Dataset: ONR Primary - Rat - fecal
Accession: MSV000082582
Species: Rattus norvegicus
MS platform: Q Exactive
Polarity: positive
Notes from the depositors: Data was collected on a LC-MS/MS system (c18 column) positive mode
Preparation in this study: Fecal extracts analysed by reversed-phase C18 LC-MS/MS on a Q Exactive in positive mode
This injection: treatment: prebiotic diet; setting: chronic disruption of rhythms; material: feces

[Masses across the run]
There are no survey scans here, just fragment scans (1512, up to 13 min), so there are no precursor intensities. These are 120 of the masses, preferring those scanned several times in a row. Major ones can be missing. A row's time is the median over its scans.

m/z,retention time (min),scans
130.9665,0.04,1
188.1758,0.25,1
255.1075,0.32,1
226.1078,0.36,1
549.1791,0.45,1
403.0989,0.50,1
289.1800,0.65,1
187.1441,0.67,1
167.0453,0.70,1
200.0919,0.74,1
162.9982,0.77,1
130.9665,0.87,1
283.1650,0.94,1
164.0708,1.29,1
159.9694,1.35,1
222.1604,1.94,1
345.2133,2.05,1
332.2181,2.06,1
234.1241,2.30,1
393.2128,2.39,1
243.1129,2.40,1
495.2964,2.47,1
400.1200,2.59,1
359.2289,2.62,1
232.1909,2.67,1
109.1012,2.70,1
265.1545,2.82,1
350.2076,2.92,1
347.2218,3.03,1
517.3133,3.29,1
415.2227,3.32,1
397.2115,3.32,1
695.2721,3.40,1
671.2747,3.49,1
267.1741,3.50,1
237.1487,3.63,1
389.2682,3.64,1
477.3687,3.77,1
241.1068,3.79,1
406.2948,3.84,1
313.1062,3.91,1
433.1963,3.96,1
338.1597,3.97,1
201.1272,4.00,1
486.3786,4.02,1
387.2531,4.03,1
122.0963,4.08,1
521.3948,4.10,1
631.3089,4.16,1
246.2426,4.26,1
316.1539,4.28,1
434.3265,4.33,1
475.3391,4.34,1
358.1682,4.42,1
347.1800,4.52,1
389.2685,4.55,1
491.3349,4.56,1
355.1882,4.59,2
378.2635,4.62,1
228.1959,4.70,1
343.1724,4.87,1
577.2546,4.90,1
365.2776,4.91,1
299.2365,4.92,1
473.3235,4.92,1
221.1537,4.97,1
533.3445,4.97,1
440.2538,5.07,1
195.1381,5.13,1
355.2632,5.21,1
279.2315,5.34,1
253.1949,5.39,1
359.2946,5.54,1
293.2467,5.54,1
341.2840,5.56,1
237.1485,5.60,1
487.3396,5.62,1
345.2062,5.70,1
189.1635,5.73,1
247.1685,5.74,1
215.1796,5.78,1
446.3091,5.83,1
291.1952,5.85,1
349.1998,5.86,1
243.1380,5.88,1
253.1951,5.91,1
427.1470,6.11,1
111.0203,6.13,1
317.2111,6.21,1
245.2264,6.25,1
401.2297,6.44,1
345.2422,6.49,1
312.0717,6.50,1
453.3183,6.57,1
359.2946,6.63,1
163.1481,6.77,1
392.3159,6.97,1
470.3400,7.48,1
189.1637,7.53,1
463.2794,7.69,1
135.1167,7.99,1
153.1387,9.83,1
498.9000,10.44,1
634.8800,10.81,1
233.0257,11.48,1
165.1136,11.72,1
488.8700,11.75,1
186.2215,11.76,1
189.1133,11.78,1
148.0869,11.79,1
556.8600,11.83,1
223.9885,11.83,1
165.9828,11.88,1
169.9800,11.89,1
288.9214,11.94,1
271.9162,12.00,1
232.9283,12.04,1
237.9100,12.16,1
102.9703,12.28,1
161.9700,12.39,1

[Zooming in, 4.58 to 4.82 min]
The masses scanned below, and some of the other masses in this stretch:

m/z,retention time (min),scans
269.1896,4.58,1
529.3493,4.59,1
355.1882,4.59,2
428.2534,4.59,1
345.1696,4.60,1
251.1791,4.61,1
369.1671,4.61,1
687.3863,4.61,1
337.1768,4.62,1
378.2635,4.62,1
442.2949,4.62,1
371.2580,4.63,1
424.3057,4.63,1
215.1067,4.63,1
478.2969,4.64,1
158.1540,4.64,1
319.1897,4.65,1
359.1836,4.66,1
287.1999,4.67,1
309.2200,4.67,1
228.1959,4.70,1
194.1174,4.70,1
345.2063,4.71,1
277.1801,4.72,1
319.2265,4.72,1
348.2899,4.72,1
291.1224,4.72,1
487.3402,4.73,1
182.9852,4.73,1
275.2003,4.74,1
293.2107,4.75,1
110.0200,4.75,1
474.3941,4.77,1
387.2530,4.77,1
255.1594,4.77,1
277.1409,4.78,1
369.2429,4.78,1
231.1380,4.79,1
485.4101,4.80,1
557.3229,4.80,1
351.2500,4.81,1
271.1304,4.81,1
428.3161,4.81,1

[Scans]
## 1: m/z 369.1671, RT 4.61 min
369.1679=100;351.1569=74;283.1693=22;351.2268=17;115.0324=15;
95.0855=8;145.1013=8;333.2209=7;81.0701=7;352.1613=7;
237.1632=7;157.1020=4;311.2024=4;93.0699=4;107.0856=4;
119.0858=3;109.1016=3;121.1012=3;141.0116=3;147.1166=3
Likely formula C20H26O5 ([M+Na]+, ion C20H26NaO5+). Confidence 0.93.
Peaks: 81.0701 = C6H9+; 93.0699 = C7H9+; 95.0855 = C7H11+; 107.0856 = C8H11+; 109.1016 = C8H13+; 119.0858 = C9H11+; 121.1012 = C9H13+; 145.1013 = C11H13+; 147.1166 = C11H15+; 157.1020 = C12H13+; 237.1632 = C18H21+; 283.1693 = C19H23O2+ (CH3NaO3 lost); 351.1569 = C20H24NaO4+ (H2O lost); 369.1679 = precursor

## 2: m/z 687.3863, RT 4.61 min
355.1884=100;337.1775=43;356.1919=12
Composition C40H56NaO8+; not identified further. Confidence 0.96.
Peaks: 337.1775 = C20H26NaO3+; 355.1884 = C20H28NaO4+

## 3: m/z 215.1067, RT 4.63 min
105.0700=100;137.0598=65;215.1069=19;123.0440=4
Composition C14H15O2+; not identified further. Confidence 1.00. Class: Stilbenes.
Peaks: 105.0700 = C8H9+; 123.0440 = C7H7O2+ (C7H8 lost); 137.0598 = C8H9O2+ (C6H6 lost); 215.1069 = precursor

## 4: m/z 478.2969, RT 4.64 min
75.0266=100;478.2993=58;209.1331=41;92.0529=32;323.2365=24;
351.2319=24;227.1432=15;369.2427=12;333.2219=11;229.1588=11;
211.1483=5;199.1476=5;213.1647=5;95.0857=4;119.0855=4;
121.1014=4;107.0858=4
Likely formula C27H43NO4S ([M+H]+, ion C27H44NO4S+). Confidence 0.88. Class: Steroids and steroid derivatives.
Peaks: 75.0266 = C3H7S+; 92.0529 = C3H10NS+; 95.0857 = C7H11+; 107.0858 = C8H11+; 119.0855 = C9H11+; 121.1014 = C9H13+; 199.1476 = C15H19+; 209.1331 = C16H17+; 211.1483 = C16H19+; 213.1647 = C16H21+; 227.1432 = C16H19O+; 229.1588 = C16H21O+; 323.2365 = C23H31O+; 333.2219 = C24H29O+; 351.2319 = C24H31O2+; 369.2427 = C24H33O3+; 478.2993 = precursor
Chance of each structure for C27H43NO4S [M+H]+: 0.14 CSCCNC(=O)CCC(C)C1CCC2C3C(=O)CC4CC(O)CCC4(C)C3CC(=O)C12C (in silico); 0.86 none of these

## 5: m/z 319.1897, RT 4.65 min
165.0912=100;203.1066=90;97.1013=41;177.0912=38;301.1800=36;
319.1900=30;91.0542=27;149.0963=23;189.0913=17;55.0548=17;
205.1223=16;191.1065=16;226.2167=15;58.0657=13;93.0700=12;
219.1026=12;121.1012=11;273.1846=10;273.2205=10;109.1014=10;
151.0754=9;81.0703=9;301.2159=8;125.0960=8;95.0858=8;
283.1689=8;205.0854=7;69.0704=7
Composition C19H27O4+; not identified further. Confidence 1.00.
Peaks: 55.0548 = C4H7+; 69.0704 = C5H9+; 81.0703 = C6H9+; 91.0542 = C7H7+; 93.0700 = C7H9+; 95.0858 = C7H11+; 97.1013 = C7H13+; 109.1014 = C8H13+; 121.1012 = C9H13+; 125.0960 = C8H13O+; 149.0963 = C10H13O+; 151.0754 = C9H11O2+; 165.0912 = C10H13O2+; 177.0912 = C11H13O2+; 189.0913 = C12H13O2+; 191.1065 = C12H15O2+; 203.1066 = C13H15O2+; 205.0854 = C12H13O3+; 205.1223 = C13H17O2+; 219.1026 = C13H15O3+; 273.1846 = C18H25O2+ (CH2O2 lost); 283.1689 = C19H23O2+ (2 H2O lost); 301.1800 = C19H25O3+ (H2O lost); 319.1900 = precursor

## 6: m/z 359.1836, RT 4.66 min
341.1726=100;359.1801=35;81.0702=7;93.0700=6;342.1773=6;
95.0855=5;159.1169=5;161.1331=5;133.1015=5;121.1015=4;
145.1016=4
Likely formula C19H28O5 ([M+Na]+, ion C19H28NaO5+). Confidence 0.92.
Peaks: 81.0702 = C6H9+; 93.0700 = C7H9+; 95.0855 = C7H11+; 121.1015 = C9H13+; 133.1015 = C10H13+; 145.1016 = C11H13+; 159.1169 = C12H15+; 161.1331 = C12H17+; 341.1726 = C19H26NaO4+ (H2O lost); 359.1801 = precursor

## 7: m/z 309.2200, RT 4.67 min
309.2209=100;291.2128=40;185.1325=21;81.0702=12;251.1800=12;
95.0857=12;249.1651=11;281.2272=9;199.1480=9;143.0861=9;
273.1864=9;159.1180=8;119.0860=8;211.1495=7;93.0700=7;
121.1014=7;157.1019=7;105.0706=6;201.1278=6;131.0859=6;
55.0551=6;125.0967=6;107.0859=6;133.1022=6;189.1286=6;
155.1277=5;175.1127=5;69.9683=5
Best ion formula, uncertain: C22H29O+. May be an in-source fragment. Confidence 0.79.
Peaks: 55.0551 = C4H7+; 81.0702 = C6H9+; 93.0700 = C7H9+; 95.0857 = C7H11+; 105.0706 = C8H9+; 107.0859 = C8H11+; 119.0860 = C9H11+; 121.1014 = C9H13+; 125.0967 = C8H13O+; 131.0859 = C10H11+; 133.1022 = C10H13+; 143.0861 = C11H11+; 157.1019 = C12H13+; 159.1180 = C12H15+; 175.1127 = C12H15O+; 185.1325 = C14H17+; 189.1286 = C13H17O+; 199.1480 = C15H19+; 201.1278 = C14H17O+; 249.1651 = C19H21+ (C3H8O lost); 251.1800 = C19H23+ (C3H6O lost); 281.2272 = C21H29+ (CO lost); 309.2209 = precursor

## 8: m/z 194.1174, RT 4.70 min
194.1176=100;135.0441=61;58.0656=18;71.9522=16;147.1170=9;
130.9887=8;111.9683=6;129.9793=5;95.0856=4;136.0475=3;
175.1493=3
Likely formula C11H16NO2 ([M]+, ion C11H16NO2+). Confidence 0.79.
Peaks: 58.0656 = C3H8N+; 95.0856 = C7H11+ (C4H5NO2 lost); 135.0441 = C8H7O2+ (C3H9N lost); 194.1176 = precursor
Chance of each structure for C11H16NO2 [M]+: 0.48 (4-carboxyphenyl)methyl-trimethylazanium, C[N+](C)(C)Cc1ccc(C(=O)O)cc1; 0.03 (3-carboxyphenyl)methyl-trimethylazanium, C[N+](C)(C)Cc1cccc(C(=O)O)c1; 0.49 none of these

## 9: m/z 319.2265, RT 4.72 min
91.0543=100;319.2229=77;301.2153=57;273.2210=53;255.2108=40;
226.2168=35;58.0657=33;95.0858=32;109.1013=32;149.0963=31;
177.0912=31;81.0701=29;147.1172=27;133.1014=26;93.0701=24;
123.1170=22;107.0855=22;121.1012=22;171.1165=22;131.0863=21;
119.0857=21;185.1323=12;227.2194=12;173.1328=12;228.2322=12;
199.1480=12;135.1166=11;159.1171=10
Neutral losses: H2O to 301.2153, CH2O2 to 273.2210, CH2O2 + H2O to 255.2108. Low-mass fragments fit 173.1328 C13H17+, 171.1165 C13H15+, 159.1171 C12H15+, 149.0963 C10H13O+, 147.1172 C11H15+, 135.1166 C10H15+, 133.1014 C10H13+, 131.0863 C10H11+, 123.1170 C9H15+, 121.1012 C9H13+, 119.0857 C9H11+, 109.1013 C8H13+, 107.0855 C8H11+, 95.0858 C7H11+, 93.0701 C7H9+, 91.0543 C7H7+, 81.0701 C6H9+, 58.0657 C3H8N+. No confident formula. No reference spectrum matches.

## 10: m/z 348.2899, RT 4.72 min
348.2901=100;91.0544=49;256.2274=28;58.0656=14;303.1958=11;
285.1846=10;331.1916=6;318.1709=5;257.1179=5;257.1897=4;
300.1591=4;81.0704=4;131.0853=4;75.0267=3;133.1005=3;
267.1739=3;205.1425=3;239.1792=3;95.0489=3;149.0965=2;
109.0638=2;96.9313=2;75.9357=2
Likely formula C22H38NO2 ([M]+, ion C22H38NO2+). This scan alone may not settle the call. Confidence 0.91.
Peaks: 58.0656 = C3H8N+; 81.0704 = C6H9+; 91.0544 = C7H7+; 95.0489 = C6H7O+; 131.0853 = C10H11+; 133.1005 = C10H13+; 149.0965 = C10H13O+; 256.2274 = C15H30NO2+ (C7H8 lost); 348.2901 = precursor
Chance of each structure for C22H38NO2 [M]+: 0.17 C[N+](C)(CCCCCCCCCCCCC(=O)O)Cc1ccccc1 (in silico); 0.83 none of these

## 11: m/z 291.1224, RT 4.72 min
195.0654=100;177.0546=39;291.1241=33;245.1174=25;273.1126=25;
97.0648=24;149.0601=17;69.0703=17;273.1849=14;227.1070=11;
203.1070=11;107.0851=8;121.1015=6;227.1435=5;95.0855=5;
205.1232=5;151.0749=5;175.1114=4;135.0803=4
Likely formula C16H18O5 ([M+H]+, ion C16H19O5+). Confidence 0.79.
Peaks: 69.0703 = C5H9+; 95.0855 = C7H11+; 97.0648 = C6H9O+; 107.0851 = C8H11+; 121.1015 = C9H13+; 135.0803 = C9H11O+; 149.0601 = C9H9O2+; 151.0749 = C9H11O2+; 175.1114 = C12H15O+; 177.0546 = C10H9O3+; 195.0654 = C10H11O4+ (C6H8O lost); 203.1070 = C13H15O2+ (C3H4O3 lost); 205.1232 = C13H17O2+ (C3H2O3 lost); 227.1070 = C15H15O2+ (CH2O2 + H2O lost); 245.1174 = C15H17O3+ (CH2O2 lost); 273.1126 = C16H17O4+ (H2O lost); 291.1241 = precursor

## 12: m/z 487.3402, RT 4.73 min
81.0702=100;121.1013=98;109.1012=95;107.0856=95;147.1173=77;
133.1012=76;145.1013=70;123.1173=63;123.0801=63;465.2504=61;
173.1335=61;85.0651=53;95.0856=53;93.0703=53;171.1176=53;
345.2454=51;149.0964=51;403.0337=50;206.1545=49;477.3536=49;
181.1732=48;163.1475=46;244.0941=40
Best ion formula, uncertain: C30H47O5+. This scan alone may not settle the call. Confidence 0.76.
Peaks: 81.0702 = C6H9+; 85.0651 = C5H9O+; 93.0703 = C7H9+; 95.0856 = C7H11+; 107.0856 = C8H11+; 109.1012 = C8H13+; 121.1013 = C9H13+; 123.0801 = C8H11O+; 123.1173 = C9H15+; 133.1012 = C10H13+; 145.1013 = C11H13+; 147.1173 = C11H15+; 149.0964 = C10H13O+; 163.1475 = C12H19+; 171.1176 = C13H15+; 173.1335 = C13H17+
Chance of each structure for C30H46O5 [M+H]+: 0.07 CC1CC2OC3(OC(C)(C)C2O)C1C1(C)CCC24CC25CCC(=O)C(C)(C)C5CCC4C1(C)C3O; 0.03 Cimigenol-3-one, CC1CC2OC3(OC2C(C)(C)O)C1C1(C)CCC24CC25CCC(=O)C(C)(C)C5CCC4C1(C)C3O; 0.90 none of these

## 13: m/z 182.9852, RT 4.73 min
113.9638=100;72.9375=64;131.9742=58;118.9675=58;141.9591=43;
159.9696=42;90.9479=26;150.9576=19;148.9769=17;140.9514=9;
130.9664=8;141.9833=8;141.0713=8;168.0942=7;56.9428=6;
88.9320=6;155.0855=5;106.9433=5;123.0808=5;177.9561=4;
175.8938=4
Reads as inorganic or metal-containing ion. Confidence 0.80.

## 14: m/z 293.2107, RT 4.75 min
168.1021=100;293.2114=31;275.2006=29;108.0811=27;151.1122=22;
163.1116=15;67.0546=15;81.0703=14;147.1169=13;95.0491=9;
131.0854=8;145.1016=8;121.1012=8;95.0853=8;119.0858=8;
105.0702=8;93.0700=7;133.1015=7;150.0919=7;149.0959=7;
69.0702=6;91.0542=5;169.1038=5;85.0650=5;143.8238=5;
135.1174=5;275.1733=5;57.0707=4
Composition C18H29O3+; not identified further.

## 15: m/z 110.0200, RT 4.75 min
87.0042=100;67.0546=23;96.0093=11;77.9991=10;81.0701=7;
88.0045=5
No confident formula. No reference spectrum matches.

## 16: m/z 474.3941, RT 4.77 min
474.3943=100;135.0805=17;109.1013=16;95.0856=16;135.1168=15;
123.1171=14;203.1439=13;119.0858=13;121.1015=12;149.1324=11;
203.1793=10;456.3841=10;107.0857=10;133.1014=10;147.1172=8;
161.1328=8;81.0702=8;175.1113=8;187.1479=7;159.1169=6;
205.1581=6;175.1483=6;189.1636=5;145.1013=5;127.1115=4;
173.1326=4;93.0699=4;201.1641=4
Composition C30H52NO3+; not identified further. Confidence 1.00.
Peaks: 81.0702 = C6H9+; 93.0699 = C7H9+; 95.0856 = C7H11+; 107.0857 = C8H11+; 109.1013 = C8H13+; 119.0858 = C9H11+; 121.1015 = C9H13+; 123.1171 = C9H15+; 127.1115 = C8H15O+; 133.1014 = C10H13+; 135.0805 = C9H11O+; 135.1168 = C10H15+; 145.1013 = C11H13+; 147.1172 = C11H15+; 149.1324 = C11H17+; 159.1169 = C12H15+; 161.1328 = C12H17+; 173.1326 = C13H17+; 175.1113 = C12H15O+; 175.1483 = C13H19+; 187.1479 = C14H19+; 189.1636 = C14H21+; 201.1641 = C15H21+; 203.1439 = C14H19O+; 203.1793 = C15H23+; 205.1581 = C14H21O+; 456.3841 = C30H50NO2+ (H2O lost); 474.3943 = precursor

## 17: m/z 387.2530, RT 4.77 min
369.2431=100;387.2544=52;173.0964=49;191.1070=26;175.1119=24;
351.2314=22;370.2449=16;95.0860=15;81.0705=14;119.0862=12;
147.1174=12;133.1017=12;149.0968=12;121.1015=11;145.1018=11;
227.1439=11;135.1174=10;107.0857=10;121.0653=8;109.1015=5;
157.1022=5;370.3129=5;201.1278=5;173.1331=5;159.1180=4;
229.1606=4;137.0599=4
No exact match. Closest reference: Muricholic acid, CC(CCC(=O)O)C1CCC2C3C(O)C(O)C4CC(O)CCC4(C)C3CCC12C ([M+H-2H2O]+ 373.2737), shifted by +13.9793 (+O -H2). 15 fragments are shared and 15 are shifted. That gives C24H35O4+. Reads as CH2 oxidized to a carbonyl. The link is tentative.
Peaks: 81.0705 = C6H9+; 95.0860 = C7H11+; 107.0857 = C8H11+; 109.1015 = C8H13+; 119.0862 = C9H11+; 121.0653 = C8H9O+; 121.1015 = C9H13+; 133.1017 = C10H13+; 135.1174 = C10H15+; 137.0599 = C8H9O2+; 145.1018 = C11H13+; 147.1174 = C11H15+; 149.0968 = C10H13O+; 157.1022 = C12H13+; 159.1180 = C12H15+; 173.0964 = C12H13O+; 173.1331 = C13H17+; 175.1119 = C12H15O+; 191.1070 = C12H15O2+; 201.1278 = C14H17O+; 227.1439 = C16H19O+; 351.2314 = C24H31O2+ (2 H2O lost); 369.2431 = C24H33O3+ (H2O lost); 387.2544 = precursor

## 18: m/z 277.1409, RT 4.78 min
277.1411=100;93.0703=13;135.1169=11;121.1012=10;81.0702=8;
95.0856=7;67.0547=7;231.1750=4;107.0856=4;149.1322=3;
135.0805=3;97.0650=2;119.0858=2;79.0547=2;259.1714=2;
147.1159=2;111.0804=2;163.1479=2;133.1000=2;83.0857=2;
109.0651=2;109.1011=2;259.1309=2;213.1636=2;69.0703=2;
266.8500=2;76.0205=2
Likely formula C14H22O4 ([M+Na]+, ion C14H22NaO4+). Confidence 0.86.
Peaks: 67.0547 = C5H7+; 69.0703 = C5H9+; 79.0547 = C6H7+; 81.0702 = C6H9+; 83.0857 = C6H11+; 93.0703 = C7H9+; 95.0856 = C7H11+; 97.0650 = C6H9O+; 107.0856 = C8H11+; 109.0651 = C7H9O+; 109.1011 = C8H13+; 111.0804 = C7H11O+; 119.0858 = C9H11+; 121.1012 = C9H13+; 135.0805 = C9H11O+; 135.1169 = C10H15+; 149.1322 = C11H17+; 163.1479 = C12H19+; 259.1309 = C14H20NaO3+ (H2O lost); 277.1411 = precursor

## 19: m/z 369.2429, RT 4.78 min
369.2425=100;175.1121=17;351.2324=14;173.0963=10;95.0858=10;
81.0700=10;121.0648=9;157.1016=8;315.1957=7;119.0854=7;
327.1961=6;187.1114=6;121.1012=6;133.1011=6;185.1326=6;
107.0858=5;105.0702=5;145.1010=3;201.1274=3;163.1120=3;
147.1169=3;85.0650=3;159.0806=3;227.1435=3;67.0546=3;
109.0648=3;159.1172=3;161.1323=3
Composition C24H33O3+; not identified further. Confidence 1.00. Class: Steroids and steroid derivatives.
Peaks: 67.0546 = C5H7+; 81.0700 = C6H9+; 85.0650 = C5H9O+; 95.0858 = C7H11+; 105.0702 = C8H9+; 107.0858 = C8H11+; 109.0648 = C7H9O+; 119.0854 = C9H11+; 121.0648 = C8H9O+; 121.1012 = C9H13+; 133.1011 = C10H13+; 145.1010 = C11H13+; 147.1169 = C11H15+; 157.1016 = C12H13+; 159.0806 = C11H11O+; 159.1172 = C12H15+; 161.1323 = C12H17+; 163.1120 = C11H15O+; 173.0963 = C12H13O+; 175.1121 = C12H15O+; 185.1326 = C14H17+; 187.1114 = C13H15O+; 201.1274 = C14H17O+; 227.1435 = C16H19O+; 315.1957 = C20H27O3+ (C4H6 lost); 327.1961 = C21H27O3+ (C3H6 lost); 351.2324 = C24H31O2+ (H2O lost); 369.2425 = precursor

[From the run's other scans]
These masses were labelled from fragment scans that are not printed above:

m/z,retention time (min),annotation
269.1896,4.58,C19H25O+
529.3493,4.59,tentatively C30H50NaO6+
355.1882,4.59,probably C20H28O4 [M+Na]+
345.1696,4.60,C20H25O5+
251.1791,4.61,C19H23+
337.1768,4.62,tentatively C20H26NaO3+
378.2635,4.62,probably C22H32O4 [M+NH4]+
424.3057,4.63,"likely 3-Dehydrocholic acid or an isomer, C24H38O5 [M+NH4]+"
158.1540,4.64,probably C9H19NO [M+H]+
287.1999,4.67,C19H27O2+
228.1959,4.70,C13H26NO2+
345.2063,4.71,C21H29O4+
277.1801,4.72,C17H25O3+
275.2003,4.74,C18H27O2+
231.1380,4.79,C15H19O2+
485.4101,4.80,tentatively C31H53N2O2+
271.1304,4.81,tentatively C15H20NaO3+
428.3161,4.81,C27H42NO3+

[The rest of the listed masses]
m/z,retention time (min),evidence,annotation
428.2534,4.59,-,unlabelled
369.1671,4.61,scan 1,probably C20H26O5 [M+Na]+
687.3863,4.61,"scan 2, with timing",probably [2M+Na]+ of the molecule that gives 355.1882 (C20H28O4)
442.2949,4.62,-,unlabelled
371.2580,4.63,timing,probably [M+H-2H2O]+ of the molecule that gives 424.3057 (likely 3-Dehydrocholic acid or an isomer)
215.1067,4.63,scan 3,C14H15O2+
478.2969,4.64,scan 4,probably C27H43NO4S [M+H]+
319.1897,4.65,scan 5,C19H27O4+
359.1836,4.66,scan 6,probably C19H28O5 [M+Na]+
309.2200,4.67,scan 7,tentatively C22H29O+
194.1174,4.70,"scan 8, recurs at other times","probably C11H16NO2 [M]+ (perhaps background, or a peak's tail)"
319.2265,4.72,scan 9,unlabelled
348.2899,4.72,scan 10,probably C22H38NO2 [M]+
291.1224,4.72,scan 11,probably C16H18O5 [M+H]+
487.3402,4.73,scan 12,tentatively C30H47O5+
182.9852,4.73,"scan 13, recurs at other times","probably an inorganic or metal-containing ion (perhaps background, or a peak's tail)"
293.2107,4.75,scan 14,probably C18H29O3+
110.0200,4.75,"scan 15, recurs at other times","unlabelled (perhaps background, or a peak's tail)"
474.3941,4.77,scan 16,C30H52NO3+
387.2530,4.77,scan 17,C24H35O4+
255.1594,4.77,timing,probably [M+H]+ of the molecule that gives 277.1409 (C14H22O4)
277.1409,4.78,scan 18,probably C14H22O4 [M+Na]+
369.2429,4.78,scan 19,C24H33O3+
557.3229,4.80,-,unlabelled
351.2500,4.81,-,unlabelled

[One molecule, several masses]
- At 4.59 min, 2 masses probably come from one molecule, C20H28O4: 355.1882 [M+Na]+ and 687.3863 [2M+Na]+.
- At 4.63 min, 2 masses probably come from one molecule, likely 3-Dehydrocholic acid or an isomer (C24H38O5): 424.3057 [M+NH4]+ and 371.2580 [M+H-2H2O]+.
- At 4.78 min, 2 masses probably come from one molecule, C14H22O4: 277.1409 [M+Na]+ and 255.1594 [M+H]+.